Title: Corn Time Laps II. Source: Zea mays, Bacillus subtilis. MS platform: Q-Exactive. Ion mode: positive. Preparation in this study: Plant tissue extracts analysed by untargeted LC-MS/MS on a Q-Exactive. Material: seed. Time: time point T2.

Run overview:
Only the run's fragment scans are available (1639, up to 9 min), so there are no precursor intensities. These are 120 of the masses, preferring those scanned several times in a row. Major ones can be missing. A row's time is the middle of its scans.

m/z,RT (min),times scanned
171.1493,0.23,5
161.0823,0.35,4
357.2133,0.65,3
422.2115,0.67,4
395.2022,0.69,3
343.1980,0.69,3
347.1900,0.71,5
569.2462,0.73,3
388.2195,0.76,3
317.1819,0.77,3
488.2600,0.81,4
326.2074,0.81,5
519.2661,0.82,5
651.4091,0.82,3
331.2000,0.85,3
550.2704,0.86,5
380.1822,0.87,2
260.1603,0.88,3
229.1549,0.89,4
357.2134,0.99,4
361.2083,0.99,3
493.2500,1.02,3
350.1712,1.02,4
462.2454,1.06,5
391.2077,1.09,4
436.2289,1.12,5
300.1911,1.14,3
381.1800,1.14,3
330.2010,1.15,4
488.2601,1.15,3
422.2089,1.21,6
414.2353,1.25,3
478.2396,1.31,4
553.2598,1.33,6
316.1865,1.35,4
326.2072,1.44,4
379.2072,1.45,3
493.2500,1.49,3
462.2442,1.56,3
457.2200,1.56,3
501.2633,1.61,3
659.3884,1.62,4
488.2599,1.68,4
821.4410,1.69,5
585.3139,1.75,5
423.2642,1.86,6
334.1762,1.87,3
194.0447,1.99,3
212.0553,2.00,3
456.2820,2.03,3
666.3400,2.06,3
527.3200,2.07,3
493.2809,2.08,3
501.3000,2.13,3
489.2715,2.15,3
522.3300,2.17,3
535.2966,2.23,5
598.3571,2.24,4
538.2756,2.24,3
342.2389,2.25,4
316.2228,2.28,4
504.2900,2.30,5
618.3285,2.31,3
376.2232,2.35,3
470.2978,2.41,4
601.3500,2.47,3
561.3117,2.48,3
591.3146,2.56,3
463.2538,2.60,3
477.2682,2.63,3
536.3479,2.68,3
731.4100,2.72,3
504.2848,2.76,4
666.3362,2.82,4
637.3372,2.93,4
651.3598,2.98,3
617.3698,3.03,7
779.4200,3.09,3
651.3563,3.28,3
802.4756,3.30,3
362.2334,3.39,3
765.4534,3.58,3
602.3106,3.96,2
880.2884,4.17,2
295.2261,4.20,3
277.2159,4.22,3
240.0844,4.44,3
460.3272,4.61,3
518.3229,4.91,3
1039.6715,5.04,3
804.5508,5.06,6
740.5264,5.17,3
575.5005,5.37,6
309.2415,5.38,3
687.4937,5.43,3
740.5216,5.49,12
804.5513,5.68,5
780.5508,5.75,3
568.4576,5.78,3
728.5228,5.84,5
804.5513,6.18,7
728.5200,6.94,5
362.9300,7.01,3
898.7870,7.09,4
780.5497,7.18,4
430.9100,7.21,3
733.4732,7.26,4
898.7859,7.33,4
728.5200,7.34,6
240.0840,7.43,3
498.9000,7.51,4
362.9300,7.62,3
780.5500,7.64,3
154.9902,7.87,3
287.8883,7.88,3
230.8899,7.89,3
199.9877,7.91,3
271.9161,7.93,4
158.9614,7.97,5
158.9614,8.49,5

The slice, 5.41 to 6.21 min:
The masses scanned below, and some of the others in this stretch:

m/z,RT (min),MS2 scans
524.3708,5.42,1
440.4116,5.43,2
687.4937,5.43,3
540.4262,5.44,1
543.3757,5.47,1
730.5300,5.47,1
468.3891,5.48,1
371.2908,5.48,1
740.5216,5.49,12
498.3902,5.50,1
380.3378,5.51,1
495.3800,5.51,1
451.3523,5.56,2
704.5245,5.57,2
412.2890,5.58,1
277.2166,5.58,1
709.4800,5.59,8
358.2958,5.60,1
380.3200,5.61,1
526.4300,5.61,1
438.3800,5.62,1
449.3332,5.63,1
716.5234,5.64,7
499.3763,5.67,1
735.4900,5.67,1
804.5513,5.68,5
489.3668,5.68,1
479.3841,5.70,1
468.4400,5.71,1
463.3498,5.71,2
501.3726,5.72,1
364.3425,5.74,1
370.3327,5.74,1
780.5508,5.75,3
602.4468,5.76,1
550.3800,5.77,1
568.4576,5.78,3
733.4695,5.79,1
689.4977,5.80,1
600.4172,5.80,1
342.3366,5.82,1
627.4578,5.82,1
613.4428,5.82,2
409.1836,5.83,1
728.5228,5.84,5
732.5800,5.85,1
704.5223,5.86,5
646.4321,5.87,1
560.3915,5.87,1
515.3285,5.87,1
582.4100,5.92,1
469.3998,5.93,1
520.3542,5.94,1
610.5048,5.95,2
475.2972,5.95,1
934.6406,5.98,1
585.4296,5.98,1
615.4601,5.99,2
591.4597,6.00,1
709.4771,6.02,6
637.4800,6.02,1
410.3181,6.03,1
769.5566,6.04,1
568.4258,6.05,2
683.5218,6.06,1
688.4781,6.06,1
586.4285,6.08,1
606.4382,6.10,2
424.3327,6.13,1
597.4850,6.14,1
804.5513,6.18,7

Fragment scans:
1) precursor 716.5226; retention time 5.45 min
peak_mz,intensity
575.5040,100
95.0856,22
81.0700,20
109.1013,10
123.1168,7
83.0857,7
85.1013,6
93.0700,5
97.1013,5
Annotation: PE 34:2, C39H74NO8P, [M+H]+; phosphatidylethanolamine by its class-specific fragments. Only the total of carbons and double bonds is known.
Peak formulas, by exact mass: 81.0700 C6H9+ | 83.0857 C6H11+ | 85.1013 C6H13+ | 93.0700 C7H9+ | 95.0856 C7H11+ | 97.1013 C7H13+ | 109.1013 C8H13+ | 123.1168 C9H15+ | 575.5040 C37H67O4+

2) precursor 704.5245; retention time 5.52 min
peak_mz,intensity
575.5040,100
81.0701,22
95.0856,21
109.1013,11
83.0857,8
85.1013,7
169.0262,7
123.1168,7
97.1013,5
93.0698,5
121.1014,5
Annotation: Ion formula C38H75NO8P+; adduct and structure open. Likely class: Glycerophospholipids.
Peak formulas, by exact mass: 81.0701 C6H9+ | 83.0857 C6H11+ | 85.1013 C6H13+ | 93.0698 C7H9+ | 95.0856 C7H11+ | 97.1013 C7H13+ | 109.1013 C8H13+ | 121.1014 C9H13+ | 123.1168 C9H15+ | 169.0262 C4H10O5P+ | 575.5040 C37H67O4+

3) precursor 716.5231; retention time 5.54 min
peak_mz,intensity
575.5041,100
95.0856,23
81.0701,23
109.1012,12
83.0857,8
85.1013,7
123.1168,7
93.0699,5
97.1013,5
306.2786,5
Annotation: PE 34:2, C39H74NO8P, [M+H]+; phosphatidylethanolamine by its class-specific fragments. Sum composition; the individual chains are not resolved.
Peak formulas, by exact mass: 81.0701 C6H9+ | 83.0857 C6H11+ | 85.1013 C6H13+ | 93.0699 C7H9+ | 95.0856 C7H11+ | 97.1013 C7H13+ | 109.1012 C8H13+ | 123.1168 C9H15+ | 306.2786 C20H36NO+ | 575.5041 C37H67O4+

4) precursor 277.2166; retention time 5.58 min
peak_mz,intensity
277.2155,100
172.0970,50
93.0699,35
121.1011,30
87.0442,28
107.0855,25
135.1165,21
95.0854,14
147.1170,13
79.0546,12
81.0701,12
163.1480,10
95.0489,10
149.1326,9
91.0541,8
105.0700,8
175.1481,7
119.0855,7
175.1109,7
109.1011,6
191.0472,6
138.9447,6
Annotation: Ion formula C18H29O2+; adduct and structure open. This scan alone may not settle the call.
Peak formulas, by exact mass: 79.0546 C6H7+ | 81.0701 C6H9+ | 87.0442 C4H7O2+ | 91.0541 C7H7+ | 93.0699 C7H9+ | 95.0489 C6H7O+ | 95.0854 C7H11+ | 105.0700 C8H9+ | 107.0855 C8H11+ | 109.1011 C8H13+ | 119.0855 C9H11+ | 121.1011 C9H13+ | 135.1165 C10H15+ | 147.1170 C11H15+ | 149.1326 C11H17+ | 163.1480 C12H19+ | 175.1109 C12H15O+ | 175.1481 C13H19+ | 277.2155 precursor

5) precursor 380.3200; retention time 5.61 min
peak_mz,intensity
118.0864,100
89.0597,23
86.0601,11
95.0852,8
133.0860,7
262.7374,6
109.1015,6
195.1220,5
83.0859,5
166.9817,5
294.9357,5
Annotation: Fragments with one fitting formula: 118.0864 C5H12NO2+, 109.1015 C8H13+, 95.0852 C7H11+, 89.0597 C4H9O2+, 86.0601 C4H8NO+, 83.0859 C6H11+. Possible markers: 89.0597 (polyethylene glycol unit).

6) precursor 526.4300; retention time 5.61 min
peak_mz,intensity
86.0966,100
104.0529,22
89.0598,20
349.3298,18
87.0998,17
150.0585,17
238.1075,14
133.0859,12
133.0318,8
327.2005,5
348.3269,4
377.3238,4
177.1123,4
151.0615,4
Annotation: Ion formula C27H60NO8+; adduct and structure open. Likely class: Organooxygen compounds. This scan alone may not settle the call.
Peak formulas, by exact mass: 327.2005 C14H31O8+ | 377.3238 C21H45O5+

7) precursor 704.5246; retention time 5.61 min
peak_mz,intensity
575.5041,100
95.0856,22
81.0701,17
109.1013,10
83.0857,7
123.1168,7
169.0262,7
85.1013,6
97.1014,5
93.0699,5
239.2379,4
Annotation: Ion formula C38H75NO8P+; adduct and structure open. Likely class: Glycerophospholipids.
Peak formulas, by exact mass: 81.0701 C6H9+ | 83.0857 C6H11+ | 85.1013 C6H13+ | 93.0699 C7H9+ | 95.0856 C7H11+ | 97.1014 C7H13+ | 109.1013 C8H13+ | 123.1168 C9H15+ | 169.0262 C4H10O5P+ | 239.2379 C16H31O+ | 575.5041 C37H67O4+

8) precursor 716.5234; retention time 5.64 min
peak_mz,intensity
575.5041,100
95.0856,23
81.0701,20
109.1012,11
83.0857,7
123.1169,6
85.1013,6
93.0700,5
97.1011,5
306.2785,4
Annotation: Lipid: PE 34:2 (C39H74NO8P, [M+H]+).
Peak formulas, by exact mass: 81.0701 C6H9+ | 83.0857 C6H11+ | 85.1013 C6H13+ | 93.0700 C7H9+ | 95.0856 C7H11+ | 97.1011 C7H13+ | 109.1012 C8H13+ | 123.1169 C9H15+ | 306.2785 C20H36NO+ | 575.5041 C37H67O4+

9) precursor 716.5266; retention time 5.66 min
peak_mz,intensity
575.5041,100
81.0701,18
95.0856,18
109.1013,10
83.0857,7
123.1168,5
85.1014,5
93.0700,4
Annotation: Ion formula C39H75NO8P+; adduct and structure open. Likely class: Glycerophospholipids.
Peak formulas, by exact mass: 81.0701 C6H9+ | 83.0857 C6H11+ | 85.1014 C6H13+ | 93.0700 C7H9+ | 95.0856 C7H11+ | 109.1013 C8H13+ | 123.1168 C9H15+ | 575.5041 C37H67O4+

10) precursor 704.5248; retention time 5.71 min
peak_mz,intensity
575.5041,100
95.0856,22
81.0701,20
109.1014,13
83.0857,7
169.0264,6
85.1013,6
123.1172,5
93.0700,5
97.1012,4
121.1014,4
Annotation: Ion formula C38H75NO8P+; adduct and structure open. Likely class: Glycerophospholipids.
Peak formulas, by exact mass: 81.0701 C6H9+ | 83.0857 C6H11+ | 85.1013 C6H13+ | 93.0700 C7H9+ | 95.0856 C7H11+ | 97.1012 C7H13+ | 109.1014 C8H13+ | 121.1014 C9H13+ | 123.1172 C9H15+ | 169.0264 C4H10O5P+ | 575.5041 C37H67O4+

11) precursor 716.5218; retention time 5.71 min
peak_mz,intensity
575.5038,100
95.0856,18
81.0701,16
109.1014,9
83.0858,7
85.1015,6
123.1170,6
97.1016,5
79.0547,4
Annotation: Fragments are those of a phosphatidylethanolamine. Mass fits PE 34:2, C39H74NO8P, as [M+H]+.
Peak formulas, by exact mass: 79.0547 C6H7+ | 81.0701 C6H9+ | 83.0858 C6H11+ | 85.1015 C6H13+ | 95.0856 C7H11+ | 97.1016 C7H13+ | 109.1014 C8H13+ | 123.1170 C9H15+ | 575.5038 C37H67O4+

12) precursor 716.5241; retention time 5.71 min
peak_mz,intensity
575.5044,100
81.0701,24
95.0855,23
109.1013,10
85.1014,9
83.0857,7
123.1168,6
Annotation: [M+H]+ of PE 34:2, C39H74NO8P (rule-based lipid annotation).
Peak formulas, by exact mass: 81.0701 C6H9+ | 83.0857 C6H11+ | 85.1014 C6H13+ | 95.0855 C7H11+ | 109.1013 C8H13+ | 123.1168 C9H15+ | 575.5044 C37H67O4+

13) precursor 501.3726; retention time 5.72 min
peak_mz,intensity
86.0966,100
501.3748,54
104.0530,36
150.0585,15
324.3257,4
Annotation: Ion formula probably C27H53N2O4S+. Likely class: Carboxylic acids and derivatives.
Peak formulas, by exact mass: 86.0966 C5H12N+ | 104.0530 C4H10NS+ | 150.0585 C5H12NO2S+ | 324.3257 C21H42NO+ | 501.3748 precursor

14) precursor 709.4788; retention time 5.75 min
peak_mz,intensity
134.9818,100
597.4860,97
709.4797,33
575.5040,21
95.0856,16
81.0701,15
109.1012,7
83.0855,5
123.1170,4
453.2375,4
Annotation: Likely formula C38H71O8P ([M+Na]+, ion C38H71NaO8P+). Likely class: Glycerophospholipids.
Peak formulas, by exact mass: 81.0701 C6H9+ | 83.0855 C6H11+ | 95.0856 C7H11+ | 109.1012 C8H13+ | 123.1170 C9H15+ | 134.9818 CH5NaO4P+ | 453.2375 C22H39NaO6P+ | 709.4797 precursor

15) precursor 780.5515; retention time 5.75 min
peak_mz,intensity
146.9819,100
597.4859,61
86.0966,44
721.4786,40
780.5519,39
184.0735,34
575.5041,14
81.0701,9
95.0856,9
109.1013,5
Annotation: Likely formula C42H80NO8P ([M+Na]+, ion C42H80NNaO8P+). Likely class: Glycerophospholipids.
Peak formulas, by exact mass: 81.0701 C6H9+ | 86.0966 C5H12N+ | 95.0856 C7H11+ | 109.1013 C8H13+ | 146.9819 C2H5NaO4P+ | 721.4786 C39H71NaO8P+ | 780.5519 precursor

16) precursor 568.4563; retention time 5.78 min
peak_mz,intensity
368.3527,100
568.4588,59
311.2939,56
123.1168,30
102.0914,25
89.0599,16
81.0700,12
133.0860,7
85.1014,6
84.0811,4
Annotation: Likely formula C33H61NO6 ([M+H]+, ion C33H62NO6+). Likely class: Fatty Acyls.
Peak formulas, by exact mass: 81.0700 C6H9+ | 84.0811 C5H10N+ | 85.1014 C6H13+ | 102.0914 C5H12NO+ | 123.1168 C9H15+ | 311.2939 C20H39O2+ | 368.3527 C23H46NO2+ | 568.4588 precursor
Possible structures for C33H61NO6 [M+H]+ (probability): 0.22 CCCCCCCCCCCCCCCCCC(=O)OCCN1C(C)(C)CC(OC(=O)CCC(=O)O)CC1(C)C (in silico) | 0.78 none of these

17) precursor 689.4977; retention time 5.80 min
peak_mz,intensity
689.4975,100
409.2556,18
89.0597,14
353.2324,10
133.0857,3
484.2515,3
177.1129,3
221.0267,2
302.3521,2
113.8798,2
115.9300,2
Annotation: Ion formula probably C38H72O8P+. The selected precursor is its M+2 isotope peak.

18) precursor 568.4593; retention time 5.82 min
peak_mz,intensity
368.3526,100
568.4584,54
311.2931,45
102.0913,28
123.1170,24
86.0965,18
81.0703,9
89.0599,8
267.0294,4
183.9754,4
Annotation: Likely formula C33H61NO6 ([M+H]+, ion C33H62NO6+). Likely class: Fatty Acyls.
Peak formulas, by exact mass: 81.0703 C6H9+ | 86.0965 C5H12N+ | 102.0913 C5H12NO+ | 123.1170 C9H15+ | 311.2931 C20H39O2+ | 368.3526 C23H46NO2+ | 568.4584 precursor
Possible structures for C33H61NO6 [M+H]+ (probability): 0.22 CCCCCCCCCCCCCCCCCC(=O)OCCN1C(C)(C)CC(OC(=O)CCC(=O)O)CC1(C)C (in silico) | 0.78 none of these

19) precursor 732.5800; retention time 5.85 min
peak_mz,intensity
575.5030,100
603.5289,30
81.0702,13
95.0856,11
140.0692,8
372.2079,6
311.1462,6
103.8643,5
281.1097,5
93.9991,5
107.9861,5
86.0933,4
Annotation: Fragments with one fitting formula: 95.0856 C7H11+, 81.0702 C6H9+.

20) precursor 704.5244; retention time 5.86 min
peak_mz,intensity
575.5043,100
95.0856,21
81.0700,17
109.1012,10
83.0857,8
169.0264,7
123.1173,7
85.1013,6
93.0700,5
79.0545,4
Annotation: Ion formula C38H75NO8P+; adduct and structure open. Likely class: Glycerophospholipids.
Peak formulas, by exact mass: 79.0545 C6H7+ | 81.0700 C6H9+ | 83.0857 C6H11+ | 85.1013 C6H13+ | 93.0700 C7H9+ | 95.0856 C7H11+ | 109.1012 C8H13+ | 123.1173 C9H15+ | 169.0264 C4H10O5P+ | 575.5043 C37H67O4+

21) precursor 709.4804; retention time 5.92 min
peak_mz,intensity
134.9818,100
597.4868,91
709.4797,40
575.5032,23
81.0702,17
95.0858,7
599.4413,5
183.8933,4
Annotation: Likely formula C38H71O8P ([M+Na]+, ion C38H71NaO8P+). Likely class: Glycerophospholipids.
Peak formulas, by exact mass: 81.0702 C6H9+ | 95.0858 C7H11+ | 134.9818 CH5NaO4P+ | 709.4797 precursor

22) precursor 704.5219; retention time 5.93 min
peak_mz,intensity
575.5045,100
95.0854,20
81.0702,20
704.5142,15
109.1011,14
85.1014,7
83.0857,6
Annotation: Ion formula C38H75NO8P+; adduct and structure open. Likely class: Glycerophospholipids.
Peak formulas, by exact mass: 81.0702 C6H9+ | 83.0857 C6H11+ | 85.1014 C6H13+ | 95.0854 C7H11+ | 109.1011 C8H13+ | 575.5045 C37H67O4+

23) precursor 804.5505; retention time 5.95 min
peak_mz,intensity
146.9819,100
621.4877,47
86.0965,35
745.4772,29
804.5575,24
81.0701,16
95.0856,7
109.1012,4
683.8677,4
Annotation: Likely formula C44H80NO8P ([M+Na]+, ion C44H80NNaO8P+).
Peak formulas, by exact mass: 81.0701 C6H9+ | 86.0965 C5H12N+ | 95.0856 C7H11+ | 109.1012 C8H13+ | 146.9819 C2H5NaO4P+ | 745.4772 C41H71NaO8P+ | 804.5575 precursor

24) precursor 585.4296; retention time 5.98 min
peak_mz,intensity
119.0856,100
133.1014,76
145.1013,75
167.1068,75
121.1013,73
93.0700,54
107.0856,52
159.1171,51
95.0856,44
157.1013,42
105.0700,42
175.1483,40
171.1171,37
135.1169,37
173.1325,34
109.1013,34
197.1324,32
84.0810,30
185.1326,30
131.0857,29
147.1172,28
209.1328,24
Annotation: Fragments with one fitting formula: 173.1325 C13H17+, 171.1171 C13H15+, 159.1171 C12H15+, 157.1013 C12H13+, 147.1172 C11H15+, 145.1013 C11H13+, 135.1169 C10H15+, 133.1014 C10H13+, 131.0857 C10H11+, 121.1013 C9H13+, 119.0856 C9H11+, 109.1013 C8H13+, 107.0856 C8H11+, 105.0700 C8H9+, 95.0856 C7H11+, 93.0700 C7H9+, 84.0810 C5H10N+. Possible markers: 84.0810 (lysine or pipecolate immonium).

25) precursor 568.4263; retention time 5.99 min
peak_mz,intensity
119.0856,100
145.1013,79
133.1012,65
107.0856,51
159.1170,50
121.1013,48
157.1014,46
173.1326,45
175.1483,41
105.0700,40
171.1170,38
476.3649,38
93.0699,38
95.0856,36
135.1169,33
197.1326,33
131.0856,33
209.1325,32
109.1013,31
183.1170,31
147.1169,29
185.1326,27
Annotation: Fragments with one fitting formula: 173.1326 C13H17+, 171.1170 C13H15+, 159.1170 C12H15+, 157.1014 C12H13+, 147.1169 C11H15+, 145.1013 C11H13+, 135.1169 C10H15+, 133.1012 C10H13+, 131.0856 C10H11+, 121.1013 C9H13+, 119.0856 C9H11+, 109.1013 C8H13+, 107.0856 C8H11+, 105.0700 C8H9+, 95.0856 C7H11+, 93.0699 C7H9+.

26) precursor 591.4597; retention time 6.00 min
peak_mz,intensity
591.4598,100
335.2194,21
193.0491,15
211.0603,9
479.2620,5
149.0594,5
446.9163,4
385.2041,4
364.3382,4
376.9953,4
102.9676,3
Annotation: Ion formula probably C36H63O6+. This scan alone may not settle the call.

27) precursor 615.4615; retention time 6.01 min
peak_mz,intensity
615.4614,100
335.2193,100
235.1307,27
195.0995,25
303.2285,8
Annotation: Ion formula probably C36H64NaO6+.
Peak formulas, by exact mass: 195.0995 C9H16NaO3+ | 235.1307 C12H20NaO3+ | 303.2285 C18H32NaO2+ | 335.2193 C18H32NaO4+ | 615.4614 precursor

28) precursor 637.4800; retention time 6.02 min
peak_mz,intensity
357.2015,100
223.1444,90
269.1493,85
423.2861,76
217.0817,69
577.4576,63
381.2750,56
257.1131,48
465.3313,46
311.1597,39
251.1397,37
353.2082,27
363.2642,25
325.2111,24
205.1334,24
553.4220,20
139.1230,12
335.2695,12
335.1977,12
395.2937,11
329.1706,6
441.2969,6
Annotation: Likely formula C36H64N2O7 ([M+H]+, ion C36H65N2O7+). This ion alone may not settle the call.
Peak formulas, by exact mass: 139.1230 C8H15N2+ | 205.1334 C12H17N2O+ | 217.0817 C8H13N2O5+ | 223.1444 C12H19N2O2+ | 251.1397 C13H19N2O3+ | 257.1131 C11H17N2O5+ | 269.1493 C13H21N2O4+ | 311.1597 C15H23N2O5+ | 325.2111 C17H29N2O4+ | 329.1706 C15H25N2O6+ | 335.1977 C18H27N2O4+ | 335.2695 C20H35N2O2+ | 353.2082 C18H29N2O5+ | 357.2015 C17H29N2O6+ | 363.2642 C21H35N2O3+ | 381.2750 C21H37N2O4+ | 423.2861 C23H39N2O5+ | 441.2969 C23H41N2O6+ | 465.3313 C26H45N2O5+ | 577.4576 C34H61N2O5+

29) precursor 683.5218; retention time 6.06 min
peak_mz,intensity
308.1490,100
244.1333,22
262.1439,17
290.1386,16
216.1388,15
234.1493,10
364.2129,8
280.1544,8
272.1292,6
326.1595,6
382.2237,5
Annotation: Ion formula probably C38H71N2O8+.
Peak formulas, by exact mass: 216.1388 C14H18NO+ | 234.1493 C14H20NO2+ | 244.1333 C15H18NO2+ | 262.1439 C15H20NO3+ | 272.1292 C16H18NO3+ | 280.1544 C15H22NO4+ | 290.1386 C16H20NO4+ | 308.1490 C16H22NO5+ | 326.1595 C16H24NO6+ | 364.2129 C20H30NO5+ | 382.2237 C20H32NO6+

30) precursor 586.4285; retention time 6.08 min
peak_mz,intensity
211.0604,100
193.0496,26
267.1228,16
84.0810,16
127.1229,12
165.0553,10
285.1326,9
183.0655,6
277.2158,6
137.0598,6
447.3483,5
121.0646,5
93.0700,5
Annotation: Ion formula probably C32H60NO8+. This ion alone may not settle the call.
Peak formulas, by exact mass: 93.0700 C7H9+ | 121.0646 C8H9O+ | 137.0598 C8H9O2+ | 165.0553 C9H9O3+ | 183.0655 C9H11O4+ | 193.0496 C10H9O4+ | 211.0604 C10H11O5+ | 267.1228 C14H19O5+ | 277.2158 C18H29O2+ | 285.1326 C14H21O6+

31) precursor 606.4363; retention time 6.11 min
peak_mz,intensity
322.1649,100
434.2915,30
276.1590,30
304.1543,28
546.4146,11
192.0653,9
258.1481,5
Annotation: Candidate ion formulas, none certain: C35H60NO7+, score 0.66. If C35H60NO7+: peaks explained: 546.4146 C33H56NO5+, 434.2915 C25H40NO5+, 322.1649 C17H24NO5+, 304.1543 C17H22NO4+, 276.1590 C16H22NO3+, 258.1481 C16H20NO2+, 192.0653 C10H10NO3+. Losses from the precursor: C2H4O2 to 546.4146.

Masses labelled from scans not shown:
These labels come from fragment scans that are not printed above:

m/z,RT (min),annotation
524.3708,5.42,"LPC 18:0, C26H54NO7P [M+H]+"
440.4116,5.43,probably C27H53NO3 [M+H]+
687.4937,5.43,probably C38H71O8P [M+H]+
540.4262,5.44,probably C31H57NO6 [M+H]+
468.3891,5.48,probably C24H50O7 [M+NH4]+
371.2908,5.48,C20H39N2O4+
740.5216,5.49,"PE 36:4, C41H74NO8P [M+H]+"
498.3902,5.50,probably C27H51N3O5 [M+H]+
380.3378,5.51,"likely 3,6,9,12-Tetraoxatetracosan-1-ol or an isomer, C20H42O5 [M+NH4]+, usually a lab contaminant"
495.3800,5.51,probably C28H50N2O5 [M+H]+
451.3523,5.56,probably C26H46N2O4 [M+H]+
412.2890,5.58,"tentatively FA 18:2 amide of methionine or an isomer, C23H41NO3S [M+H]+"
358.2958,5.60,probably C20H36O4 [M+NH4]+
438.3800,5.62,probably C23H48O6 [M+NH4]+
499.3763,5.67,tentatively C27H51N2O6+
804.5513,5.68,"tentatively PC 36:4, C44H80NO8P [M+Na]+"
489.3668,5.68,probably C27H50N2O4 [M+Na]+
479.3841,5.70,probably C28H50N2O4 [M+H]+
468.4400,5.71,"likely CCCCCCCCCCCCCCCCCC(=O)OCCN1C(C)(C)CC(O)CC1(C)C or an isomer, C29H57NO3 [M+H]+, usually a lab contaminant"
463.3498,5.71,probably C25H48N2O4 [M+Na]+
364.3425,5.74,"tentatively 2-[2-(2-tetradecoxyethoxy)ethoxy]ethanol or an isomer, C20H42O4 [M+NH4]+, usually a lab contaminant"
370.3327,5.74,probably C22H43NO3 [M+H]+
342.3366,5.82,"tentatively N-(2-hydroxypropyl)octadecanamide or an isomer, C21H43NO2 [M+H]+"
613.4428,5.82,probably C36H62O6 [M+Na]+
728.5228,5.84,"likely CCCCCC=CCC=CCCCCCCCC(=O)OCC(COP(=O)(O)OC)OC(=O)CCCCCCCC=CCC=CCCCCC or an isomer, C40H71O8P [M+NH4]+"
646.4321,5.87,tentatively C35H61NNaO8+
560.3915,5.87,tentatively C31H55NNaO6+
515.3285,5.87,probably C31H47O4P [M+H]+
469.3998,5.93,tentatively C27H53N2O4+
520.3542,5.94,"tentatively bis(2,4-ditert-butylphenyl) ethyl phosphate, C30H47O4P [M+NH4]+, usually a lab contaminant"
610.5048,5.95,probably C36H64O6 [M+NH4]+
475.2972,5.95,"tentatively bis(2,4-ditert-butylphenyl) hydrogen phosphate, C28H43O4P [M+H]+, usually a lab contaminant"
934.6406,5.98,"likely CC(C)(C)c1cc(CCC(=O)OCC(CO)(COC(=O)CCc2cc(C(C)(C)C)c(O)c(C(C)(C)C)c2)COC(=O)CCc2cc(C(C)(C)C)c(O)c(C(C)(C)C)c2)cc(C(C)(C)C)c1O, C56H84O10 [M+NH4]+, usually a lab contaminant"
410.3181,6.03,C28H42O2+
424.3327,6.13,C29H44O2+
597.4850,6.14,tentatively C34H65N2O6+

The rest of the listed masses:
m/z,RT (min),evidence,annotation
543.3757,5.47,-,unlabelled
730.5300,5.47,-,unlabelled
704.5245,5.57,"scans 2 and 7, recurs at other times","C38H75NO8P+ (perhaps background, or a peak's tail)"
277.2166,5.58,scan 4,probably C18H29O2+
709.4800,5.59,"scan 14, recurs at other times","probably C38H71O8P [M+Na]+ (perhaps background, or a peak's tail)"
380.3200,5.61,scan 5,unlabelled
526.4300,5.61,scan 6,probably C27H60NO8+
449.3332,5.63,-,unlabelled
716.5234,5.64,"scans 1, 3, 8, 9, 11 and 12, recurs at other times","PE 34:2, C39H74NO8P [M+H]+ (perhaps background, or a peak's tail)"
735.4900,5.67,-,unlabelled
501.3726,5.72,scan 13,tentatively C27H53N2O4S+
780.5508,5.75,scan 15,probably C42H80NO8P [M+Na]+
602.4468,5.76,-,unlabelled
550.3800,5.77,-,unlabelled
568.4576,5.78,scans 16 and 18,probably C33H61NO6 [M+H]+
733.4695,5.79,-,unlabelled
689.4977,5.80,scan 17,perhaps an isotope peak of C38H72O8P+
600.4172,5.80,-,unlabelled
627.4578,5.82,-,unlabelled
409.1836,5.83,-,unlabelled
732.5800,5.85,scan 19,unlabelled
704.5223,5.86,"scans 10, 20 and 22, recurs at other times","C38H75NO8P+ (perhaps background, or a peak's tail)"
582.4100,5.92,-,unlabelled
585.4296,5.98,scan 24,unlabelled
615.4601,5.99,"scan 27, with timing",probably [M+Na]+ of the molecule that gives 610.5048 (C36H64O6)
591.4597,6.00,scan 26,tentatively C36H63O6+
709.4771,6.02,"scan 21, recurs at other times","probably C38H71O8P [M+Na]+ (perhaps background, or a peak's tail)"
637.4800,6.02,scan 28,probably C36H64N2O7 [M+H]+
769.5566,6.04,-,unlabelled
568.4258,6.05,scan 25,unlabelled
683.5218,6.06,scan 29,tentatively C38H71N2O8+
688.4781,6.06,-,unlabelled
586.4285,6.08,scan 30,tentatively C32H60NO8+
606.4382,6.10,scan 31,unlabelled
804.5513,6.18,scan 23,probably C44H80NO8P [M+Na]+

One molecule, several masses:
- At 5.95 min, 2 masses probably come from one molecule, C36H64O6: 610.5048 [M+NH4]+ and 615.4601 [M+Na]+.